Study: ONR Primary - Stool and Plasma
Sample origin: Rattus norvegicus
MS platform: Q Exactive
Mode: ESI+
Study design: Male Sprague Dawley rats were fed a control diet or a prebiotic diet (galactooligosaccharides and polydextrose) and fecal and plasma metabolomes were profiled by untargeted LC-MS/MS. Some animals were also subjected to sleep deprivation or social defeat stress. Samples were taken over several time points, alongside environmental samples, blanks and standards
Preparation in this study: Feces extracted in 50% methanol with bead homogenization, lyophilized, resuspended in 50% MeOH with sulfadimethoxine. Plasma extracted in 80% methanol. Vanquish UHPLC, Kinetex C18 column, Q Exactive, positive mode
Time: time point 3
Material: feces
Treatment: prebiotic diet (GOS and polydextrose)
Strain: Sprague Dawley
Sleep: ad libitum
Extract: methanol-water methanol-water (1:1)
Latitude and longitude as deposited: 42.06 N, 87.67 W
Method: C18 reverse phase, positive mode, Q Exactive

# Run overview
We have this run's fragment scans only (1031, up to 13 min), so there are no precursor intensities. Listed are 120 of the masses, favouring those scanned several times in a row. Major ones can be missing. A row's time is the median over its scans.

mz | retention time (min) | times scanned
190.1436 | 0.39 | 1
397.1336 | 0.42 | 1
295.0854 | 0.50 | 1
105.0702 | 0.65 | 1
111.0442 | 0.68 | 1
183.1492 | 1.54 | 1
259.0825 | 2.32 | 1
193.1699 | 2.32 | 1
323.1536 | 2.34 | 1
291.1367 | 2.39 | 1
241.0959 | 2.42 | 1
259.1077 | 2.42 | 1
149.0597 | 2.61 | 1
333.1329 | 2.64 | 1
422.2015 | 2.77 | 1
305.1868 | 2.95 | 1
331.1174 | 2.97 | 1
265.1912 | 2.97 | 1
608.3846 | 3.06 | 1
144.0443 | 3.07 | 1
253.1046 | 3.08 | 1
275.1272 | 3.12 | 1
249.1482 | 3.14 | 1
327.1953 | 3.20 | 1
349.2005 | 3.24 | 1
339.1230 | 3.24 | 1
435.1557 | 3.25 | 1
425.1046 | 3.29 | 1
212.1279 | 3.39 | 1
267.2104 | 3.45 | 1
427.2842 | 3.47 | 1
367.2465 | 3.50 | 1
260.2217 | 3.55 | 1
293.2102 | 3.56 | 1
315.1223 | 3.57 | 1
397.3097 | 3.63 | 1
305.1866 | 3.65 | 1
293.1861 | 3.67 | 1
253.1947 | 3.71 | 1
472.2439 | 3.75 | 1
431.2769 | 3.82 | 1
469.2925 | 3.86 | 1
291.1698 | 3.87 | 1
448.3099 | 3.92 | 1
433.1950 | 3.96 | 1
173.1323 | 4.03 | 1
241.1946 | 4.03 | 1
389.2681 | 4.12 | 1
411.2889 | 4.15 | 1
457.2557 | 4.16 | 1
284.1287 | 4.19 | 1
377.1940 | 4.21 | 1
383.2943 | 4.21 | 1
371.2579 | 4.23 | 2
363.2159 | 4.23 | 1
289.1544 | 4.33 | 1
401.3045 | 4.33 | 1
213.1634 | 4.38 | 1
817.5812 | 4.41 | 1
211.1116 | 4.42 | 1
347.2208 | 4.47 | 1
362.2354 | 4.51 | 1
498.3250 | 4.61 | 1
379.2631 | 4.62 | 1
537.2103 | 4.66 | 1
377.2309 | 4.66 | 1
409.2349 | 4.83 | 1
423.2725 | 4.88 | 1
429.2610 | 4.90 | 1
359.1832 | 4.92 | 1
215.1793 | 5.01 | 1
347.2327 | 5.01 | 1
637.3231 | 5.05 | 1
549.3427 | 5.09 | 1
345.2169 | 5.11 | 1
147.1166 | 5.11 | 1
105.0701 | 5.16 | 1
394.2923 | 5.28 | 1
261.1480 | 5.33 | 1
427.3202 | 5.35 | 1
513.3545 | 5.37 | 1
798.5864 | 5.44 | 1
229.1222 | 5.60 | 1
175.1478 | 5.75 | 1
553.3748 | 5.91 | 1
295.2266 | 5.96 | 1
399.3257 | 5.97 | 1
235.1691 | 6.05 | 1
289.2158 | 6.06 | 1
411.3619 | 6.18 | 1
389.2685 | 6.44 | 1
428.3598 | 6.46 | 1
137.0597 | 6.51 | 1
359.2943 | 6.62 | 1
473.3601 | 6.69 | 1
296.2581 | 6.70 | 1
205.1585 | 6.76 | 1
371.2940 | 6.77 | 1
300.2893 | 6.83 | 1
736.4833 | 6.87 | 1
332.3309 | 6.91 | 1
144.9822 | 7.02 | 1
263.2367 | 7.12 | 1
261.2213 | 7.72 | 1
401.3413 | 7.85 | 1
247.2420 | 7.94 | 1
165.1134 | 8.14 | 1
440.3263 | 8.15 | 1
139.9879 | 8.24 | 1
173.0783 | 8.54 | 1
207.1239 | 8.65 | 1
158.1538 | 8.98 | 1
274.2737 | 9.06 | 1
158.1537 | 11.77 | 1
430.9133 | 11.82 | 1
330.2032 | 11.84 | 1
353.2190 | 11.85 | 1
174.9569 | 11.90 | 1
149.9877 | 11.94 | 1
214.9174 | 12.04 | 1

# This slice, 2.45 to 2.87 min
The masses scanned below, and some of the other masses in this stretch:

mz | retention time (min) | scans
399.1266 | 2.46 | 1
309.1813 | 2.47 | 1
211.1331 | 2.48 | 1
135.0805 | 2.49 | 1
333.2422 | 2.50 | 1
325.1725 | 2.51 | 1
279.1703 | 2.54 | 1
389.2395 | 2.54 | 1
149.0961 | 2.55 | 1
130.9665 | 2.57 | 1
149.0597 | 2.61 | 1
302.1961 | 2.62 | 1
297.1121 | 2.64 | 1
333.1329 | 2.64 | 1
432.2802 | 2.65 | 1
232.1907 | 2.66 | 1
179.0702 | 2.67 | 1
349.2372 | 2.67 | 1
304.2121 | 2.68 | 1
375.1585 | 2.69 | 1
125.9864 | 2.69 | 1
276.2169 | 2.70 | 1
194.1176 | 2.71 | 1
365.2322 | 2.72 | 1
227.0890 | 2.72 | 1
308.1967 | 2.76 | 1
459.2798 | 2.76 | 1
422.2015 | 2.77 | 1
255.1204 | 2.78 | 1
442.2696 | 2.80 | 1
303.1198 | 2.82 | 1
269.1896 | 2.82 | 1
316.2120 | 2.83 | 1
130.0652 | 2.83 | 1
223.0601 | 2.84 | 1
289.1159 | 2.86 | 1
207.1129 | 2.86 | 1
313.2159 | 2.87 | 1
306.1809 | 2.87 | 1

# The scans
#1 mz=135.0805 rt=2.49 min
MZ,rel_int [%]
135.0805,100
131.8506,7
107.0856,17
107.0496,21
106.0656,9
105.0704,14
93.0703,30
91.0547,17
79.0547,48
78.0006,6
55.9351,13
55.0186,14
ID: Composition C9H11O+; not identified further.
Ranked candidates for C9H12O2 [M+H-H2O]+: 3a-hydroxy-5,6,7,7a-tetrahydro-4H-inden-1-one, O=C1C=CC2(O)CCCCC12 0.05; 7-hydroxy-3a,4,5,6,7,7a-hexahydroinden-1-one, O=C1C=CC2CCCC(O)C12 0.03; 3-(cyclohexen-1-yl)prop-2-enoic acid, O=C(O)C=CC1=CCCCC1 0.03; something else 0.89

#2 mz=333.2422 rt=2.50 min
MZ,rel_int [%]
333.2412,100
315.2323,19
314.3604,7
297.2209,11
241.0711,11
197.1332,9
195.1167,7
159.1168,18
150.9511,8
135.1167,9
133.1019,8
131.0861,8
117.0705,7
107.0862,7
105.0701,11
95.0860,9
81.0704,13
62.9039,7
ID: Composition C21H33O3+; not identified further.

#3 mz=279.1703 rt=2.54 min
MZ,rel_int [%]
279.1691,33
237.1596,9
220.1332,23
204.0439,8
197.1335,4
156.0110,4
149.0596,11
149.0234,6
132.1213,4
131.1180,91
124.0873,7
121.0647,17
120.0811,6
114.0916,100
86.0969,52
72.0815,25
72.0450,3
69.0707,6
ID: Ion C15H23N2O3+, likely [M+H]+ of C15H22N2O3; structure open.
Ranked candidates for C15H22N2O3 [M+H]+: CC(=O)NCCCCNC(=O)CCc1ccccc1O (in silico) 0.13; CC(=O)NCCCCNC(=O)CCc1ccc(O)cc1 (in silico) 0.03; something else 0.84

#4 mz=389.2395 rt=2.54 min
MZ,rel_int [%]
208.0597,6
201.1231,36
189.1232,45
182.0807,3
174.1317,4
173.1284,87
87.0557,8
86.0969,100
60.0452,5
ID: Assigned ions: 201.1231 C9H17N2O3+, 189.1232 C8H17N2O3+, 173.1284 C8H17N2O2+, 86.0969 C5H12N+. Ion C17H33N4O6+, likely [M+H]+ of C17H32N4O6; structure open. Class: Polypeptides.
Ranked candidates for C17H32N4O6 [M+H]+: CC(C)CC(NC(=O)C(N)CO)C(=O)NC(CC(C)C)C(=O)NCC(=O)O (in silico) 0.12; CCC(C)C(NC(=O)C(N)CO)C(=O)NC(CC(C)C)C(=O)NCC(=O)O (in silico) 0.03; something else 0.85

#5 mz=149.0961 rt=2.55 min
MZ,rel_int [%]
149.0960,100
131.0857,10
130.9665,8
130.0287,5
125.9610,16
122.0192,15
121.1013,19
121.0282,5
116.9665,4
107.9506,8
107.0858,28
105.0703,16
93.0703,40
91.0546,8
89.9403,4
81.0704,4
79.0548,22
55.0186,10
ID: Composition C10H13O+; not identified further.
Ranked candidates for C10H14O2 [M+H-H2O]+: 4-cyclohexa-1,5-dien-1-ylbutanoic acid, O=C(O)CCCC1=CCCC=C1 0.04; something else 0.96

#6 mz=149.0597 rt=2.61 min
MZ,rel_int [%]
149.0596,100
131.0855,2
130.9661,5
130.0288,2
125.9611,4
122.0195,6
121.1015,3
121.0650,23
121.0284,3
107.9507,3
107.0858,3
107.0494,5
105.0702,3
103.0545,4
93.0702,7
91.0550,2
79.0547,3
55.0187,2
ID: Composition C9H9O2+; not identified further. May be an in-source fragment.

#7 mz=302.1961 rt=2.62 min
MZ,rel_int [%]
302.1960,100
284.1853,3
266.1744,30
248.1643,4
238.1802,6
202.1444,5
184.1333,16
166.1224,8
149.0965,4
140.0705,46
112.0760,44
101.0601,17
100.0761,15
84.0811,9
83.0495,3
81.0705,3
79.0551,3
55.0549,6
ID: Ion C15H28NO5+, likely [M+H]+ of C15H27NO5; structure open. Class: Fatty Acyls.

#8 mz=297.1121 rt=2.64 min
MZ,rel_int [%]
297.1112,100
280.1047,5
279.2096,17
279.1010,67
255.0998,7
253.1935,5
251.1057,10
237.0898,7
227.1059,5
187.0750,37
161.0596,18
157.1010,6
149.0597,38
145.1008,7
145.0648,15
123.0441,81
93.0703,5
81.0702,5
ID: Composition C18H17O4+; not identified further.

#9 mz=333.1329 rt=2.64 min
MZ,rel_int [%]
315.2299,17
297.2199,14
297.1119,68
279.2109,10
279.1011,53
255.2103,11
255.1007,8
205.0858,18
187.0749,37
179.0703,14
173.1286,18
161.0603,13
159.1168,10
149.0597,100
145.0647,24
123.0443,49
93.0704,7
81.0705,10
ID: Composition C18H21O6+; not identified further.

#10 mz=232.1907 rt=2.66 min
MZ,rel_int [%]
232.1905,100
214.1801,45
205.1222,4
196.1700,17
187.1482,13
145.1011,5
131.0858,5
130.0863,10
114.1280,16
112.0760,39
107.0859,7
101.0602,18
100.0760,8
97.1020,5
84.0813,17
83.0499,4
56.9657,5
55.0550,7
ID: Ion C12H26NO3+, likely [M+H]+ of C12H25NO3; structure open.

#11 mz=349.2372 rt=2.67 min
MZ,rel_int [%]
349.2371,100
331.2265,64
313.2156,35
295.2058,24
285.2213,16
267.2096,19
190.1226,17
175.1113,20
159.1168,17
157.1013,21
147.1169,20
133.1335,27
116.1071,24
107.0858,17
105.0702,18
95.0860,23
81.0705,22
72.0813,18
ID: Assigned product ions: 331.2265 C21H31O3+, 313.2156 C21H29O2+, 295.2058 C21H27O+. Ion C21H33O4+, likely [M+H]+ of C21H32O4; structure open. Class: Steroids and steroid derivatives.
Ranked candidates for C21H32O4 [M+H]+: Alfadolone, CC12CC(=O)C3C(CCC4CC(O)CCC43C)C1CCC2C(=O)CO 0.24; CC(=O)C1(O)CCC2C3CCC4CC(O)CCC4(C)C3C(=O)CC21C 0.22; CC(=O)C1CCC2C3CCC4CC(O)C(O)CC4(C)C3C(=O)CC12C 0.17; something else 0.37

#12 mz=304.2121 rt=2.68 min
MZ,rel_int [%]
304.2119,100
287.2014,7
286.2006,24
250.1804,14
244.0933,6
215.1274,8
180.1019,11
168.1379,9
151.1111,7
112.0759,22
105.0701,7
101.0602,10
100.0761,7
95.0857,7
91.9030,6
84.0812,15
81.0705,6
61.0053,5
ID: Assigned product ions: 250.1804 C15H24NO2+, 112.0759 C6H10NO+, 101.0602 C5H9O2+, 84.0812 C5H10N+. Ion C15H30NO5+, likely [M+H]+ of C15H29NO5; structure open.

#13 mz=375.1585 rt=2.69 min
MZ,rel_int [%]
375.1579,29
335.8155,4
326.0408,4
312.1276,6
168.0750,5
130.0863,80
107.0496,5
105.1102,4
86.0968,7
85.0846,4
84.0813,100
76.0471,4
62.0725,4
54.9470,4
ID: Ion formula probably C16H27N2O6S+. This ion alone may not settle the call.

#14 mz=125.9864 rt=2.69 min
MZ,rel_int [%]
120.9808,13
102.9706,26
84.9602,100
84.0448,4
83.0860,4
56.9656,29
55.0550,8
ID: Probably not a sample metabolite as such: calcium adduct ion, CaC3H4NO2+.

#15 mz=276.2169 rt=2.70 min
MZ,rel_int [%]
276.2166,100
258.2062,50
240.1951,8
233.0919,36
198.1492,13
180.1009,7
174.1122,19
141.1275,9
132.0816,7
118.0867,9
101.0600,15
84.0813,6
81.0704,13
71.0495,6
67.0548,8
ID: Ion C14H30NO4+, likely [M+H]+ of C14H29NO4; structure open.

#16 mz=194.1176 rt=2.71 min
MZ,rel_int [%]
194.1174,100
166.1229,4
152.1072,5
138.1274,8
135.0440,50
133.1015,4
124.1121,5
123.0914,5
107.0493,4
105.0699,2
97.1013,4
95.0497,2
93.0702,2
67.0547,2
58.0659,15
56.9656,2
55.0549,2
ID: Tentatively (4-carboxyphenyl)methyl-trimethylazanium, C[N+](C)(C)Cc1ccc(C(=O)O)cc1 (C11H16NO2, [M]+).
Ranked candidates for C11H16NO2 [M]+: (4-carboxyphenyl)methyl-trimethylazanium, C[N+](C)(C)Cc1ccc(C(=O)O)cc1 0.53; (3-carboxyphenyl)methyl-trimethylazanium, C[N+](C)(C)Cc1cccc(C(=O)O)c1 0.06; something else 0.41

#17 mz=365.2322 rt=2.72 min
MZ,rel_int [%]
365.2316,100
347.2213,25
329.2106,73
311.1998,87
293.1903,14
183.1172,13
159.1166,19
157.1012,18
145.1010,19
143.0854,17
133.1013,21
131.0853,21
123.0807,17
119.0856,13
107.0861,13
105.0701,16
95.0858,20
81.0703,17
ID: Ion C21H33O5+, likely [M+H]+ of C21H32O5; structure open.
Ranked candidates for C21H32O5 [M+H]+: 18-Hydroxy-11-dehydrotetrahydrocorticosterone, CC12CCC(O)CC1CCC1C2C(=O)CC2(CO)C(C(=O)CO)CCC12 0.14; Tetrahydrocortisone, CC12CCC(O)CC1CCC1C2C(=O)CC2(C)C1CCC2(O)C(=O)CO 0.08; Tetrahydroaldosterone, CC12CCC(O)CC1CCC1C2C2CC3(C(O)O2)C(C(=O)CO)CCC13 0.04; something else 0.74

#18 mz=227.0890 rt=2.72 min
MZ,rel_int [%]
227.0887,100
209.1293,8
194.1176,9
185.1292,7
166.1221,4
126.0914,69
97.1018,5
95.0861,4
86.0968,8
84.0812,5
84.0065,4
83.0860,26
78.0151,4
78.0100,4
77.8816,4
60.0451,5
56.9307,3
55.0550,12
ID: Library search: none. No formula scored well. Small ions: 95.0861 C7H11+, 84.0812 C5H10N+, 83.0860 C6H11+.

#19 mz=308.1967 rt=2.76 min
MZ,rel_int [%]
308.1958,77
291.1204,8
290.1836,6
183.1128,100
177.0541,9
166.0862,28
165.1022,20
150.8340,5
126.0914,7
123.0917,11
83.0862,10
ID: Ion formula probably C16H26N3O3+.

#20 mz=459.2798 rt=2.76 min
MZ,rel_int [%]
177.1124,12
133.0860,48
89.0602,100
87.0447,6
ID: decaethylene glycol, OCCOCCOCCOCCOCCOCCOCCOCCOCCOCCO; C20H42O11, [M+H]+. No standard was run. Class: Organooxygen compounds.
Ranked candidates for C20H42O11 [M+H]+: decaethylene glycol, OCCOCCOCCOCCOCCOCCOCCOCCOCCOCCO 0.91; something else 0.09

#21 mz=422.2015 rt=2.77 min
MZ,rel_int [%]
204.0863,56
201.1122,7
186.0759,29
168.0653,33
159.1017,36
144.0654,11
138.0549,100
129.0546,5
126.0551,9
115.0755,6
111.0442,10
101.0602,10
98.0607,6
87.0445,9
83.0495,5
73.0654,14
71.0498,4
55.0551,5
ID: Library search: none. No formula scored well. Small ions: 168.0653 C8H10NO3+, 159.1017 C8H15O3+, 144.0654 C6H10NO3+, 138.0549 C7H8NO2+, 73.0654 C4H9O+.

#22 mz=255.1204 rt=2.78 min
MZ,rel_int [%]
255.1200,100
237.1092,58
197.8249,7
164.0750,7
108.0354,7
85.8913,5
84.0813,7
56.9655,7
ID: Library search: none. No formula scored well. Mass differences fit H2O to 237.1092. Small ions: 84.0813 C5H10N+.

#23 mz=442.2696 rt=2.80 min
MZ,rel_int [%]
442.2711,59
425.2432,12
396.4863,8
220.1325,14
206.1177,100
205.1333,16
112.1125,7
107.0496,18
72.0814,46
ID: Fragments: 206.1177 C12H16NO2+, 72.0814 C4H10N+. Ion C25H36N3O4+, likely [M+H]+ of C25H35N3O4; structure open. Class: Phenols.
Ranked candidates for C25H35N3O4 [M+H]+: NCCCCN(CCCNC(=O)CCc1ccc(O)cc1)C(=O)CCc1ccc(O)cc1 (in silico) 0.17; O=C(CCc1ccc(O)cc1)NCCCCNCCCNC(=O)CCc1ccc(O)cc1 (in silico) 0.03; something else 0.80

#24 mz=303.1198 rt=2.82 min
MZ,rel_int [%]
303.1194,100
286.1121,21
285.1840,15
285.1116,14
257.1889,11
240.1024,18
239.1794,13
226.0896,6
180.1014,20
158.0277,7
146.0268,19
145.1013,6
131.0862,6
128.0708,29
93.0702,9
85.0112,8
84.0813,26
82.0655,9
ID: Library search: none. No formula scored well. Small ions: 131.0862 C10H11+, 128.0708 C6H10NO2+, 93.0702 C7H9+, 84.0813 C5H10N+, 82.0655 C5H8N+. Often a marker: 84.0813 (lysine or pipecolate immonium); isomers are possible.

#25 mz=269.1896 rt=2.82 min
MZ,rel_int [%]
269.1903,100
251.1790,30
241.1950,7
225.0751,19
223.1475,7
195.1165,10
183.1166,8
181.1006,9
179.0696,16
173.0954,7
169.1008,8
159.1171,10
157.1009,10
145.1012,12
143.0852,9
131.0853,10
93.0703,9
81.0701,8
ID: Composition C19H25O+; not identified further.
Ranked candidates: CC12CCC3C(C(O)CC4CC(O)CCC43C)C1C=CC2=O as [M+H-2H2O]+ 0.07; CC12CCC3C(CC=C4CC(O)CCC43C)C1C=CC2=O as [M+H-H2O]+ 0.05; CC12CC(O)C3C(CCC4CC(O)CCC43C)C1C=CC2=O as [M+H-2H2O]+ 0.04; something else 0.84

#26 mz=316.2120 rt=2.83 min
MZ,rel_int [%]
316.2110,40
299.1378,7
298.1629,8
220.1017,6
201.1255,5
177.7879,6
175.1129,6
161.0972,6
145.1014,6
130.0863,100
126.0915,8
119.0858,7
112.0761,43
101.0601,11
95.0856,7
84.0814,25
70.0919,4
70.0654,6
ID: Ion formula probably C16H30NO5+.

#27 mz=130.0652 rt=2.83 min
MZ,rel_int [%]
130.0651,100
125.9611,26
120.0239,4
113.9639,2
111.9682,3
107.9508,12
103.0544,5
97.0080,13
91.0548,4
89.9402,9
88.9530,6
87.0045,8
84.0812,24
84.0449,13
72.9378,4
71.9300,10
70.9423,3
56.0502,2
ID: Ion formula probably C9H8N+. A better scan would help confirm this.

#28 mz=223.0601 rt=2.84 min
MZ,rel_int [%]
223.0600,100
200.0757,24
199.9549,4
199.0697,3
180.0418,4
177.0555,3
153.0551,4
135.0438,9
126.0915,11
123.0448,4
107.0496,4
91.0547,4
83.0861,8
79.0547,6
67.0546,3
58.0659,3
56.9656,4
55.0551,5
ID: Ion formula probably C11H11O5+.

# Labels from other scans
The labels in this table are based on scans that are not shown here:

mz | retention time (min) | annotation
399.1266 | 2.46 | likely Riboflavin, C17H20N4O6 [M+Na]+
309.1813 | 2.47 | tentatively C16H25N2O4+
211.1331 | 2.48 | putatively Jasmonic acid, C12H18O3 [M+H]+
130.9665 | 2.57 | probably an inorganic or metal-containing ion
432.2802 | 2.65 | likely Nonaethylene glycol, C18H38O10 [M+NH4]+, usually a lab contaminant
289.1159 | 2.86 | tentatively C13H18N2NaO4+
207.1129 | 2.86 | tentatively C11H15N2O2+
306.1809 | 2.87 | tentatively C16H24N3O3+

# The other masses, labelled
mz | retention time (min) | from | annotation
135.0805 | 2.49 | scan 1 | C9H11O+
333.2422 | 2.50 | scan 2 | C21H33O3+
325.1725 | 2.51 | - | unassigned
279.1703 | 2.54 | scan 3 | probably C15H22N2O3 [M+H]+
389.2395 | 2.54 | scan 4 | probably C17H32N4O6 [M+H]+
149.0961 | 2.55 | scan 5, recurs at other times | C10H13O+ (perhaps background, or a peak's tail)
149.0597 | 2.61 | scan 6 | C9H9O2+
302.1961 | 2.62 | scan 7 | probably C15H27NO5 [M+H]+
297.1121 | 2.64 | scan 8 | C18H17O4+
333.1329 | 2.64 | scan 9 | C18H21O6+
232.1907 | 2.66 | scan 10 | probably C12H25NO3 [M+H]+
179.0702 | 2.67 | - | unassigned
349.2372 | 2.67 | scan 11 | probably C21H32O4 [M+H]+
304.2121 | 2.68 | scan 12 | probably C15H29NO5 [M+H]+
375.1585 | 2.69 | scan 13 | tentatively C16H27N2O6S+
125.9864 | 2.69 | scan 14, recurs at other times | probably a calcium adduct ion (perhaps background, or a peak's tail)
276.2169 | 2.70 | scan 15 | probably C14H29NO4 [M+H]+
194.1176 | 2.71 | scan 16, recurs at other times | tentatively (4-carboxyphenyl)methyl-trimethylazanium, C11H16NO2 [M]+, usually a lab contaminant (perhaps background, or a peak's tail)
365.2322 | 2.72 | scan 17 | probably C21H32O5 [M+H]+
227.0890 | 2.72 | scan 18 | unassigned
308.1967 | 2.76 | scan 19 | tentatively C16H26N3O3+
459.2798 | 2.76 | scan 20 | decaethylene glycol, C20H42O11 [M+H]+, usually a lab contaminant
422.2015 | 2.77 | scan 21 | unassigned
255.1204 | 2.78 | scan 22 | unassigned
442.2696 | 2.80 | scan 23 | probably C25H35N3O4 [M+H]+
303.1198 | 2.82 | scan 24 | unassigned
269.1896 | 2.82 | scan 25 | C19H25O+
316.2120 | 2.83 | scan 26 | tentatively C16H30NO5+
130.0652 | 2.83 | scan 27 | tentatively C9H8N+
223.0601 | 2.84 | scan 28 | tentatively C11H11O5+
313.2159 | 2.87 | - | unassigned